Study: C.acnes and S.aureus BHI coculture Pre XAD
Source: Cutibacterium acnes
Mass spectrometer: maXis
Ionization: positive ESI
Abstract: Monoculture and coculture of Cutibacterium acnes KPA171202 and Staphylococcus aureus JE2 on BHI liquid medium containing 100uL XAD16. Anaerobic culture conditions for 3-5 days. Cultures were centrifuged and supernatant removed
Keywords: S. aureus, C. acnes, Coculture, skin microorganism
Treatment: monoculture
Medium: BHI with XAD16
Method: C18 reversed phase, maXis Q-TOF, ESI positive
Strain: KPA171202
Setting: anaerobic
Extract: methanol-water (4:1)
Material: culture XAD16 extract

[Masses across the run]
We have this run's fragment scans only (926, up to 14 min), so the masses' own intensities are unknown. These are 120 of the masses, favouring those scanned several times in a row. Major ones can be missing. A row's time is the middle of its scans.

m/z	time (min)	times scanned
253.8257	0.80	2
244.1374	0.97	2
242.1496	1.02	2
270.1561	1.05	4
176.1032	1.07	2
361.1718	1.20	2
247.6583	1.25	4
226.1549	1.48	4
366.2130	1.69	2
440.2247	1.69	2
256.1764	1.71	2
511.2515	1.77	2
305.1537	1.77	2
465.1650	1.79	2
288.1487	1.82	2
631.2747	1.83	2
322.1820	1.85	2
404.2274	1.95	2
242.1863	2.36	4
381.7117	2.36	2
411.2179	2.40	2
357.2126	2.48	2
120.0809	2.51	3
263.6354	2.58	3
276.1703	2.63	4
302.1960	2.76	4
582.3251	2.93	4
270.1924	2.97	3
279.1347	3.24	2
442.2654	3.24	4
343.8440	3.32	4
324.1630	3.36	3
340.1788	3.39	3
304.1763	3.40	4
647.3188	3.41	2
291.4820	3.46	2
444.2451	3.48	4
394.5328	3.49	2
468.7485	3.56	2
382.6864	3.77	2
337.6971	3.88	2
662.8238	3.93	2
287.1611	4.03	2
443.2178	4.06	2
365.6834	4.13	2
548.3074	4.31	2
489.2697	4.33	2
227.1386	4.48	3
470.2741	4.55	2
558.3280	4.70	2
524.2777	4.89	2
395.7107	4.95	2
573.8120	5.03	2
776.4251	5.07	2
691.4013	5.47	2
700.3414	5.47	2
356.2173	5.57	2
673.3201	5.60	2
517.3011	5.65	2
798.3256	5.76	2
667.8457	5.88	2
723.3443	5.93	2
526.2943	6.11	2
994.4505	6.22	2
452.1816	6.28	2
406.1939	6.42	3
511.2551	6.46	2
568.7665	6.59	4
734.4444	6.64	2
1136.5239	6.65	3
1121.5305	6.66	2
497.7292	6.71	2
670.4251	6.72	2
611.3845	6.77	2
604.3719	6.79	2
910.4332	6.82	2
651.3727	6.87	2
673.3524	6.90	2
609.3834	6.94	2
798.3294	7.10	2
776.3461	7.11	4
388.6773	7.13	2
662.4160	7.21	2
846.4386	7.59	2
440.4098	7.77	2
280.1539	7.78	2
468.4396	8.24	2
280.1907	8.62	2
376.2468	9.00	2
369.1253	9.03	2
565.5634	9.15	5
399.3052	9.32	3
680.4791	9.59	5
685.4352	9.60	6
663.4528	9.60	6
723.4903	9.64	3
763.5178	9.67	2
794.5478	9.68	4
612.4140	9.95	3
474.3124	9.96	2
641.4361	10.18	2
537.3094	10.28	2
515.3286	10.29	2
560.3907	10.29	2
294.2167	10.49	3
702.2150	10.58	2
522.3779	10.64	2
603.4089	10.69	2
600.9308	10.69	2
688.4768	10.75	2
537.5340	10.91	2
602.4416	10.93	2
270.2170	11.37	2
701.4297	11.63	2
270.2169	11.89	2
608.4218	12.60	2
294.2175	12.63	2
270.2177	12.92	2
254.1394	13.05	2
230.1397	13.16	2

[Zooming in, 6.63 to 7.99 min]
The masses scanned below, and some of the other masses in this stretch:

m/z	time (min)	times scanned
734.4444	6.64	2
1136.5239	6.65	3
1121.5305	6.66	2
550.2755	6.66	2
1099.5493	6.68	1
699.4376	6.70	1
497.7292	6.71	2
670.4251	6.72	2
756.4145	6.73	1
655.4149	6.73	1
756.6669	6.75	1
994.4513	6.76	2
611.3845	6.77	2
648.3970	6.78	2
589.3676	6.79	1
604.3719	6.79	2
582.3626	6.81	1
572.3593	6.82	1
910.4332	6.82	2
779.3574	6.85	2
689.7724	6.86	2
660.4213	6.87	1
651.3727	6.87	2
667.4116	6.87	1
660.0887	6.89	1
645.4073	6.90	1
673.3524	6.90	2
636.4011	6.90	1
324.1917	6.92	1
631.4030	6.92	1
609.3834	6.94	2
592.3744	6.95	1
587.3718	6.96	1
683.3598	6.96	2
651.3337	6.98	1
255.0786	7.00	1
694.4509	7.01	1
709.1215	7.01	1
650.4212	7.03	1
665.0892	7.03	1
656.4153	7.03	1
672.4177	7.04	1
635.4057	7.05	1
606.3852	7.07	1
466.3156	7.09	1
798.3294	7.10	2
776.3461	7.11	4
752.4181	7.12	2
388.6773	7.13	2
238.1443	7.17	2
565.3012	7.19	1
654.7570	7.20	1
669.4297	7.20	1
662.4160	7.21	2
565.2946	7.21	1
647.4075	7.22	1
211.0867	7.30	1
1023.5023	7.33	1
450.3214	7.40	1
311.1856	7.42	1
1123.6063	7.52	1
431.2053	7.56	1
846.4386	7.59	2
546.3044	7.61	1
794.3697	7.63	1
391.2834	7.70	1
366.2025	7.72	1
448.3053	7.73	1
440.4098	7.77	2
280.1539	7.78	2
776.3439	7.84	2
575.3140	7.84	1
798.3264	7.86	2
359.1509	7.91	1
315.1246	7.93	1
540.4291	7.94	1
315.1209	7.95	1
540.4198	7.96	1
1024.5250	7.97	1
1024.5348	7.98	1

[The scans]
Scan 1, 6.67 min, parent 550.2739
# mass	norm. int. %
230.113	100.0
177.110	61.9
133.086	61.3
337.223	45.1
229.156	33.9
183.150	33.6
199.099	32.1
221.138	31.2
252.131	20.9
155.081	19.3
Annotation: Low-mass fragments fit 133.086 C6H13O3+.

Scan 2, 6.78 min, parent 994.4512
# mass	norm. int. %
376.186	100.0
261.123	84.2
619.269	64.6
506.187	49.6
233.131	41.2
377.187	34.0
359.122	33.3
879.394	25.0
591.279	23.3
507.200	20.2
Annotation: Ion formula probably C47H64N9O15+. (p = 0.61).
Peaks: 261.123 C14H17N2O3+ | 233.131 C18H17+

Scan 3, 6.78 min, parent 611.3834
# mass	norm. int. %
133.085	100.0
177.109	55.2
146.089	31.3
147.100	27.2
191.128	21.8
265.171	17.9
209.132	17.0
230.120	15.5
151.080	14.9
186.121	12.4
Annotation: Ion formula probably C30H59O10S+. A better scan would help confirm this.

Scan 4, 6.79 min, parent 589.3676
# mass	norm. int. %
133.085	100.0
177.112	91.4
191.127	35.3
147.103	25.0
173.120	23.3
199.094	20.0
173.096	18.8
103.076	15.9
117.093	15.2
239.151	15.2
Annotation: Tentatively [N-]=[N+]=NCCOCCOCCOCCOCCOCCOCCOCCOCCOCCOCCOCCO (C24H49N3O12, [M+NH4]+). A better scan would help confirm this. (p = 0.64).
Candidates for C24H49N3O12 [M+NH4]+, with the chance of each: 0.64 [N-]=[N+]=NCCOCCOCCOCCOCCOCCOCCOCCOCCOCCOCCOCCO | 0.36 none of these
Peaks: 199.094 C8H13N3O3+• | 191.127 C9H19O4+ | 173.120 C12H15N+• | 173.096 C12H13O+ | 133.085 C6H13O3+ | 103.076 C5H11O2+

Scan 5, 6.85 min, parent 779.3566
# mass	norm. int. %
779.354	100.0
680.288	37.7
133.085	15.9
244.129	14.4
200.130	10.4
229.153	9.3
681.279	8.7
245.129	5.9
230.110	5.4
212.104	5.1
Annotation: Ion formula probably C37H52N6NaO11+. This ion alone may not settle the call. (p = 0.75).
Peaks: 779.354 C37H52N6NaO11+ (precursor) | 681.279 C34H41N4O11+ | 229.153 C9H22N2NaO3+ | 200.130 C13H16N2+•

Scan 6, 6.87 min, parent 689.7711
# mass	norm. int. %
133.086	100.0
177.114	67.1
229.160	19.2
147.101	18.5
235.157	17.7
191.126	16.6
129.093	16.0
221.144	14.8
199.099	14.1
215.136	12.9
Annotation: Unassigned.

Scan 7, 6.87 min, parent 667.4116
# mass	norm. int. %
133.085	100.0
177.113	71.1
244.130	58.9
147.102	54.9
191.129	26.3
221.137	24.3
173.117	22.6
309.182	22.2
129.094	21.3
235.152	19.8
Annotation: Low-mass fragments fit 173.117 C9H17O3+.

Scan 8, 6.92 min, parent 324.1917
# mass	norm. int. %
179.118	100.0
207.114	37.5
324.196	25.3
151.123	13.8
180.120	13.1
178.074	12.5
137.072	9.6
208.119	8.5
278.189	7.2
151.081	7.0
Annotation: Ion C16H26N3O4+, likely [M+H]+ of C16H25N3O4; structure open. (p = 0.83). Likely class: Carboxylic acids and derivatives. A better scan would help confirm this.
Peaks: 179.118 C10H15N2O+ (C6H11NO3 lost) | 178.074 C9H10N2O2+• | 151.123 C9H15N2+ (C7H11NO4 lost)

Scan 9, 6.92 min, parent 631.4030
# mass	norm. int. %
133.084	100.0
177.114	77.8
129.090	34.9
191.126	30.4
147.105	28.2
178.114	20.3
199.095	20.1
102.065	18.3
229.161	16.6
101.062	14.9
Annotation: Low-mass fragments fit 102.065 C3H8N3O+.

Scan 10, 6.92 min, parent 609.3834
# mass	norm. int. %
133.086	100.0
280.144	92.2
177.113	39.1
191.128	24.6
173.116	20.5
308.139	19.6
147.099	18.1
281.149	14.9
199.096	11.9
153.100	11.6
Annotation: Unassigned.

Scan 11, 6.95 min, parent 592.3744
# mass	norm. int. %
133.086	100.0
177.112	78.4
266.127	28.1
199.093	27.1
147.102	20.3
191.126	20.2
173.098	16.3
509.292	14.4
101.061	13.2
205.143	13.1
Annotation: Low-mass fragments fit 147.102 C7H15O3+, 133.086 C6H13O3+.

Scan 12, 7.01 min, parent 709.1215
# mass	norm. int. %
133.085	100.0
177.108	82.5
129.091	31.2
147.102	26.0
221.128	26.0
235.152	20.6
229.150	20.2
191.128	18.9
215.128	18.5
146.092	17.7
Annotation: Low-mass fragments fit 147.102 C7H15O3+, 129.091 C7H13O2+.

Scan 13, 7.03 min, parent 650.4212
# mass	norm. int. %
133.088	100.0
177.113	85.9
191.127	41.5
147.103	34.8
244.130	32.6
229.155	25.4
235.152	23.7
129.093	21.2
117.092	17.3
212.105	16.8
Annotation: No confident match or formula.

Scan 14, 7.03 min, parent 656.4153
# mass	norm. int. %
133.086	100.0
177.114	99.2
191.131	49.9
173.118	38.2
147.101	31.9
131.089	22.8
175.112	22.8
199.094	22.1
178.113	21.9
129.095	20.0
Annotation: Low-mass fragments fit 133.086 C6H13O3+.

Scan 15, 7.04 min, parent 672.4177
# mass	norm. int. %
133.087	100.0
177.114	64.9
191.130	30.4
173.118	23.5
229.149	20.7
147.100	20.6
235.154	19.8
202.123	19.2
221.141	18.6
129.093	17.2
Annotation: Ion formula probably C31H62NO14+. (p = 0.57).
Peaks: 235.154 C11H23O5+ | 221.141 C13H19NO2+• | 202.123 C13H16NO+ | 191.130 C12H17NO+• | 177.114 C11H15NO+• | 147.100 C7H15O3+ | 133.087 C6H13O3+

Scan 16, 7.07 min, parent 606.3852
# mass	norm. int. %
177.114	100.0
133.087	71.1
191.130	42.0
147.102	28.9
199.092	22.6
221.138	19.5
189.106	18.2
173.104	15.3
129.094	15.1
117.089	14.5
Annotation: Low-mass fragments fit 147.102 C7H15O3+.

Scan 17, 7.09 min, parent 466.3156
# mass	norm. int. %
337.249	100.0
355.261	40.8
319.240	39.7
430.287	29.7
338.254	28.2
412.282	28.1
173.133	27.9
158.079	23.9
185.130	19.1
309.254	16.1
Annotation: Composition C26H44NO6+; not identified further. A better scan would help confirm this.

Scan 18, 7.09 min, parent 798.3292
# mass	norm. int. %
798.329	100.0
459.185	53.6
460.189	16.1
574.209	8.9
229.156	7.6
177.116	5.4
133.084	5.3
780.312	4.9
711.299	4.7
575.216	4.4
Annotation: Ion C35H49N7NaO13+, likely [M+Na]+ of C35H49N7O13; structure open. This ion alone may not settle the call. (p = 0.85).
Peaks: 798.329 C35H49N7NaO13+ (precursor) | 780.312 C35H47N7NaO12+ (H2O lost) | 229.156 C14H22NaO+

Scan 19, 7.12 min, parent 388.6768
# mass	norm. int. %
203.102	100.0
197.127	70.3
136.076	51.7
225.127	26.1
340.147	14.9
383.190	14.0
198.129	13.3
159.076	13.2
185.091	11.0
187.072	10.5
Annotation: Low-mass fragments fit 159.076 C6H11N2O3+, 136.076 C8H10NO+.

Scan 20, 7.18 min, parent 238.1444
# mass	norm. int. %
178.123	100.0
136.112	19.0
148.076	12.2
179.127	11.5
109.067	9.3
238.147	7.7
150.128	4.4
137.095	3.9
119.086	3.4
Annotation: Ion C13H20NO3+, likely [M+H]+ of C13H19NO3; structure open. (p = 0.86).
Peaks: 178.123 C11H16NO+ (C2H4O2 lost) | 150.128 C10H16N+ (C3H4O3 lost) | 148.076 C9H10NO+ (C4H10O2 lost) | 136.112 C9H14N+ (C4H6O3 lost)

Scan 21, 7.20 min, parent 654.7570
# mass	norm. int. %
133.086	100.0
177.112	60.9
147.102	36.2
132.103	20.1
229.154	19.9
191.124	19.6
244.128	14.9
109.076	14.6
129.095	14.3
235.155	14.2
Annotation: Low-mass fragments fit 147.102 C7H15O3+, 109.076 C6H9N2+.

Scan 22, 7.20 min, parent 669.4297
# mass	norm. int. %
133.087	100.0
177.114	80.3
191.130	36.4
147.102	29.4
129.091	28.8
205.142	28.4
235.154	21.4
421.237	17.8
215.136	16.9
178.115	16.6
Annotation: Low-mass fragments fit 147.102 C7H15O3+, 129.091 C7H13O2+.

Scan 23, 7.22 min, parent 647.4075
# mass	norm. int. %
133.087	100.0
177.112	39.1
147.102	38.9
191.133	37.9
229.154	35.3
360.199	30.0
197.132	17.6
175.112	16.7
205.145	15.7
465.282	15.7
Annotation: Low-mass fragments fit 147.102 C7H15O3+.

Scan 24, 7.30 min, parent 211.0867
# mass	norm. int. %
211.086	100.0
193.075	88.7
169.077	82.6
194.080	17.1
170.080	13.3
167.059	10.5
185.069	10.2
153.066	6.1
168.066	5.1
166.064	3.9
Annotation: Ion formula probably C13H11N2O+. This spectrum alone may not be enough to confirm it. (p = 0.57).
Candidates for C13H10N2O [M+H]+, with the chance of each: 0.51 1-acetyl beta carboline, CC(=O)c1nccc2c1[nH]c1ccccc12 | 0.49 none of these
Peaks: 211.086 C13H11N2O+ (precursor) | 193.075 C13H9N2+ (H2O lost) | 185.069 C11H9N2O+ (C2H2 lost) | 169.077 C11H9N2+ (C2H2O lost)

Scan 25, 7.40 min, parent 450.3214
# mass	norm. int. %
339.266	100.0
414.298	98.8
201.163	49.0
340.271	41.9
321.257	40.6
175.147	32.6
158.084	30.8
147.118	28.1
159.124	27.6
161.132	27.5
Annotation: Composition C26H44NO5+; not identified further. (p = 0.98). Likely class: Steroids and steroid derivatives. A better scan would help confirm this.
Candidates for C26H43NO5 [M+H]+, with the chance of each: 0.23 glycodeoxycholic acid, CC(CCC(=O)NCC(=O)O)C1CCC2C3CCC4CC(O)CCC4(C)C3CC(O)C12C | 0.77 none of these
Peaks: 414.298 C26H40NO3+ (2 H2O lost) | 339.266 C24H35O+ | 321.257 C24H33+ | 201.163 C15H21+ | 175.147 C13H19+ | 161.132 C12H17+

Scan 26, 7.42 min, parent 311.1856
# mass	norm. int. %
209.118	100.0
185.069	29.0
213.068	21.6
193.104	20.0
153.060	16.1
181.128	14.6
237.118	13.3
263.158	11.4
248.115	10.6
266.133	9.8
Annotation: Composition C17H27O5+; not identified further. A better scan would help confirm this. Some main peaks are unassigned, so the spectrum may be mixed.

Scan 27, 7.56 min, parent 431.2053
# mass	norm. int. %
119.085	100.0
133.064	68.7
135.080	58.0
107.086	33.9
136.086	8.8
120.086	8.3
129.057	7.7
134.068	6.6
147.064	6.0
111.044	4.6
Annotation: Ion formula probably C24H31O7+. (p = 0.58).
Peaks: 147.064 C6H11O4+ | 135.080 C9H11O+ | 133.064 C9H9O+ | 119.085 C9H11+ | 111.044 C6H7O2+ | 107.086 C8H11+

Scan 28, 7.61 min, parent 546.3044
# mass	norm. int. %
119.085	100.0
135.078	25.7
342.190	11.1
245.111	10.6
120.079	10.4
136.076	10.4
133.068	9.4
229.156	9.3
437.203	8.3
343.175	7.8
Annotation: Ion formula probably C30H44NO8+. A better scan would help confirm this. (p = 0.79).
Peaks: 343.175 C17H27O7+ | 342.190 C17H28NO6+ | 119.085 C9H11+

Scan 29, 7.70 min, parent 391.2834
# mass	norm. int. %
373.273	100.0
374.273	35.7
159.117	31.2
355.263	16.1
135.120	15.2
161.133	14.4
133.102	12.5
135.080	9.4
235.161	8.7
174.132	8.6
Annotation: [M+H]+ of C24H38O4; a weak lead is CC(CCC(=O)O)C1CCC2C3CC(=O)C4CC(O)CCC4(C)C3CCC12C or something close to it. (p = 0.54). Likely class: Steroids and steroid derivatives.
Candidates for C24H38O4 [M+H]+, with the chance of each: 0.25 CC(CCC(=O)O)C1CCC2C3CC(=O)C4CC(O)CCC4(C)C3CCC12C | 0.06 3a,7k-chenodeoxy-cholic-acid, CC(CCC(=O)O)C1CCC2C3C(=O)CC4CC(O)CCC4(C)C3CCC12C | 0.04 3beta-Hydroxy-11-oxo-5beta-cholan-24-oic Acid, CC(CCC(=O)O)C1CCC2C3CCC4CC(O)CCC4(C)C3C(=O)CC12C | 0.65 none of these
Peaks: 373.273 C24H37O3+ (H2O lost) | 355.263 C24H35O2+ (2 H2O lost) | 161.133 C12H17+ | 159.117 C12H15+ | 135.080 C9H11O+ | 133.102 C10H13+

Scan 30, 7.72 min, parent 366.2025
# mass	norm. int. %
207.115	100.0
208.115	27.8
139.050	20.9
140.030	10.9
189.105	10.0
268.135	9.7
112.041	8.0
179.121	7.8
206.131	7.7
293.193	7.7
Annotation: Composition C18H28N3O5+; not identified further. A better scan would help confirm this.

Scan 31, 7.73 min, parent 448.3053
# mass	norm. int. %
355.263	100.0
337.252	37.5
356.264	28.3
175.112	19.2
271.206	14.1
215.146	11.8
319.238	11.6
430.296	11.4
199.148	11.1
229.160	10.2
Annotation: Ion C26H42NO5+, likely [M+H]+ of C26H41NO5; structure open. (p = 0.89). Likely class: Steroids and steroid derivatives.
Candidates for C26H41NO5 [M+H]+, with the chance of each: 0.11 7-oxo-glycolithocholate, CC(CCC(=O)NCC(=O)O)C1CCC2C3C(=O)CC4CC(O)CCC4(C)C3CCC12C | 0.06 CC(CCC(=O)NCC(=O)O)C1CCC2C3CC(=O)C4CC(O)CCC4(C)C3CCC12C (in silico) | 0.83 none of these
Peaks: 430.296 C26H40NO4+ (H2O lost) | 355.263 C24H35O2+ (C2H7NO3 lost) | 337.252 C24H33O+ | 271.206 C19H27O+ (C7H15NO4 lost) | 229.160 C16H21O+ | 199.148 C15H19+ | 175.112 C12H15O+

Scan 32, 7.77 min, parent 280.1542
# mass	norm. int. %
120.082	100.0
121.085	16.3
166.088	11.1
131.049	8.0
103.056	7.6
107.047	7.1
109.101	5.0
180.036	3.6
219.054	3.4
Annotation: Low-mass fragments fit 120.082 C8H10N+. Candidate ion formulas, none certain: C15H22NO4+ 0.46.

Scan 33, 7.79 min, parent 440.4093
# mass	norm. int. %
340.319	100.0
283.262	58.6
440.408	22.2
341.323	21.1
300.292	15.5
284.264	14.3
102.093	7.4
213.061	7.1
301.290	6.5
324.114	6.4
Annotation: Ion C27H54NO3+, likely [M+H]+ of C27H53NO3; structure open. A better scan would help confirm this. (p = 0.82).
Candidates for C27H53NO3 [M+H]+, with the chance of each: 0.18 CCCCCCCCCCCCCCCC(=O)OCCN1C(C)(C)CC(O)CC1(C)C (in silico) | 0.82 none of these
Peaks: 440.408 C27H54NO3+ (precursor) | 340.319 C21H42NO2+ (C6H12O lost) | 283.262 C18H35O2+ (C9H19NO lost)

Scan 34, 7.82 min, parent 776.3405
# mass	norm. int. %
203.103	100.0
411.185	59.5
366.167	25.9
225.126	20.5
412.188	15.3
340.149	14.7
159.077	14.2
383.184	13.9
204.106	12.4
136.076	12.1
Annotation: Ion C35H50N7O13+, likely [M+H]+ of C35H49N7O13; structure open. A better scan would help confirm this. (p = 0.84).
Peaks: 136.076 C8H10NO+

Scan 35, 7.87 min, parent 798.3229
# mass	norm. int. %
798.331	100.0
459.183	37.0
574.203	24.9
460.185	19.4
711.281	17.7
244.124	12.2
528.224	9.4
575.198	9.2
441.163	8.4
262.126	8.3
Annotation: Comes out with scan 34, and together they fit one molecule, C35H49N7O13, as [M+H]+ there and [M+Na]+ here. So this ion is probably C35H49N7NaO13+.
Peaks: 798.331 C35H49N7NaO13+ (precursor) | 711.281 C33H44N4NaO12+ (C2H5N3O lost) | 244.124 C5H18N5O6+

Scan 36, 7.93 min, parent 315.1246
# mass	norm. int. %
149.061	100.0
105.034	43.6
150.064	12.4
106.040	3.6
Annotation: Composition C18H19O5+; not identified further. A better scan would help confirm this.

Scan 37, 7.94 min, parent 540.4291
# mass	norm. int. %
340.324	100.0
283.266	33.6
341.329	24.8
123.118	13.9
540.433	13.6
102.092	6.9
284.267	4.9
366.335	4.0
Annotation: Ion formula probably C31H58NO6+. A better scan would help confirm this.

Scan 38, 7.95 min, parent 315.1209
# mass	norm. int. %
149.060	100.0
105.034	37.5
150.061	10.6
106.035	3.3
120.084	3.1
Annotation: Likely Diethylene glycol dibenzoate, O=C(OCCOCCOC(=O)c1ccccc1)c1ccccc1 (C18H18O5, [M+H]+). A better scan would help confirm this. (p = 0.71).
Candidates for C18H18O5 [M+H]+, with the chance of each: 0.71 Diethylene glycol dibenzoate, O=C(OCCOCCOC(=O)c1ccccc1)c1ccccc1 | 0.06 2-[2-(2-benzoyloxyethoxy)ethyl]benzoic acid, O=C(OCCOCCc1ccccc1C(=O)O)c1ccccc1 | 0.23 none of these
Peaks: 149.060 C9H9O2+ (piece *CCOC(=O)c1ccccc1) | 105.034 C7H5O+ benzoyl

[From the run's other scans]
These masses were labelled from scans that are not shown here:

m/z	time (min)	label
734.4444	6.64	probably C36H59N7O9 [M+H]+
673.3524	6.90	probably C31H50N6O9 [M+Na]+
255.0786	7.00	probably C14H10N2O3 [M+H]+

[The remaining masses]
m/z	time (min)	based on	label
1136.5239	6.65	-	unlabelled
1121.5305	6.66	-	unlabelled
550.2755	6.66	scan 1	unlabelled
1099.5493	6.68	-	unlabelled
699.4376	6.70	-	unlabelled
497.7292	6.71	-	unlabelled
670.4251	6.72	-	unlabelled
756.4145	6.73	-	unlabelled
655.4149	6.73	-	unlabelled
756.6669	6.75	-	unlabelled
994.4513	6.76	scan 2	tentatively C47H64N9O15+
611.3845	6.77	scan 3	tentatively C30H59O10S+
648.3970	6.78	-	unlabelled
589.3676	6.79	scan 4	tentatively [N-]=[N+]=NCCOCCOCCOCCOCCOCCOCCOCCOCCOCCOCCOCCO, C24H49N3O12 [M+NH4]+, usually a lab contaminant
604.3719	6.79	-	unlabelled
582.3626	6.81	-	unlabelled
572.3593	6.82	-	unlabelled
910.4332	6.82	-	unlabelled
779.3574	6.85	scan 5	tentatively C37H52N6NaO11+
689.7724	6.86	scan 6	unlabelled
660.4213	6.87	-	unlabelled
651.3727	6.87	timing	probably [M+H]+ of the molecule that gives 673.3524 (C31H50N6O9)
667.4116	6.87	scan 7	unlabelled
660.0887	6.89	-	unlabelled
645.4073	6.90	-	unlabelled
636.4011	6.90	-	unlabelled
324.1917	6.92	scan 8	probably C16H25N3O4 [M+H]+
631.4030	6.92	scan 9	unlabelled
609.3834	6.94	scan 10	unlabelled
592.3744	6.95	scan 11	unlabelled
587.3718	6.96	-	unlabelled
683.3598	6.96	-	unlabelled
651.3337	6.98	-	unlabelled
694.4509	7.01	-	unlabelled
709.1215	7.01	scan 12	unlabelled
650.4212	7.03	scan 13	unlabelled
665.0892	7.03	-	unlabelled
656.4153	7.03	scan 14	unlabelled
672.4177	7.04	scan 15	tentatively C31H62NO14+
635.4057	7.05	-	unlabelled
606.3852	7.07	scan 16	unlabelled
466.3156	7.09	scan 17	probably C26H44NO6+
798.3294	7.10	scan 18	probably C35H49N7O13 [M+Na]+
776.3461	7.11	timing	probably [M+H]+ of the molecule that gives 798.3294 (C35H49N7O13)
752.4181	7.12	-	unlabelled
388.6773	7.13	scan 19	unlabelled
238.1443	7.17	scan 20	probably C13H19NO3 [M+H]+
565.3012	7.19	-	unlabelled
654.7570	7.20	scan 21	unlabelled
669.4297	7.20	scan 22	unlabelled
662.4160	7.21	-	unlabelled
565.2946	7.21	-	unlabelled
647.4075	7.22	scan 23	unlabelled
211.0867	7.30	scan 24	tentatively C13H11N2O+
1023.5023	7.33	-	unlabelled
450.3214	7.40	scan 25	probably C26H44NO5+
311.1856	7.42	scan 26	probably C17H27O5+ (the spectrum may be mixed)
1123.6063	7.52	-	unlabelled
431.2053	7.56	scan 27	tentatively C24H31O7+
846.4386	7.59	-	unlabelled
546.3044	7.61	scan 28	tentatively C30H44NO8+
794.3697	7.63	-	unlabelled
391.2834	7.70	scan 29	tentatively CC(CCC(=O)O)C1CCC2C3CC(=O)C4CC(O)CCC4(C)C3CCC12C or an isomer, C24H38O4 [M+H]+
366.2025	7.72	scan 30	probably C18H28N3O5+
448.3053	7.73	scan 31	probably C26H41NO5 [M+H]+
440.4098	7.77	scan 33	probably C27H53NO3 [M+H]+
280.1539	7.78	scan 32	unlabelled
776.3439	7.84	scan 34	probably C35H49N7O13 [M+H]+
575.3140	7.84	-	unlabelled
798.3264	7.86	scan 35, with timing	probably [M+Na]+ of the molecule that gives 776.3439 (C35H49N7O13)
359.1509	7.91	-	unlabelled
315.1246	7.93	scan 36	probably C18H19O5+
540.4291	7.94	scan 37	tentatively C31H58NO6+
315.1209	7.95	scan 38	likely Diethylene glycol dibenzoate, C18H18O5 [M+H]+, usually a lab contaminant
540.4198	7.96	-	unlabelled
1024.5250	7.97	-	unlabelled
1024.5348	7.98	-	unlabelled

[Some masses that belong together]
- At 6.90 min, 2 masses probably come from one molecule, C31H50N6O9: 673.3524 [M+Na]+ and 651.3727 [M+H]+.
- At 7.10 min, 2 masses probably come from one molecule, C35H49N7O13: 798.3294 [M+Na]+ and 776.3461 [M+H]+.
- At 7.84 min, 2 masses probably come from one molecule, C35H49N7O13: 776.3439 [M+H]+ and 798.3264 [M+Na]+.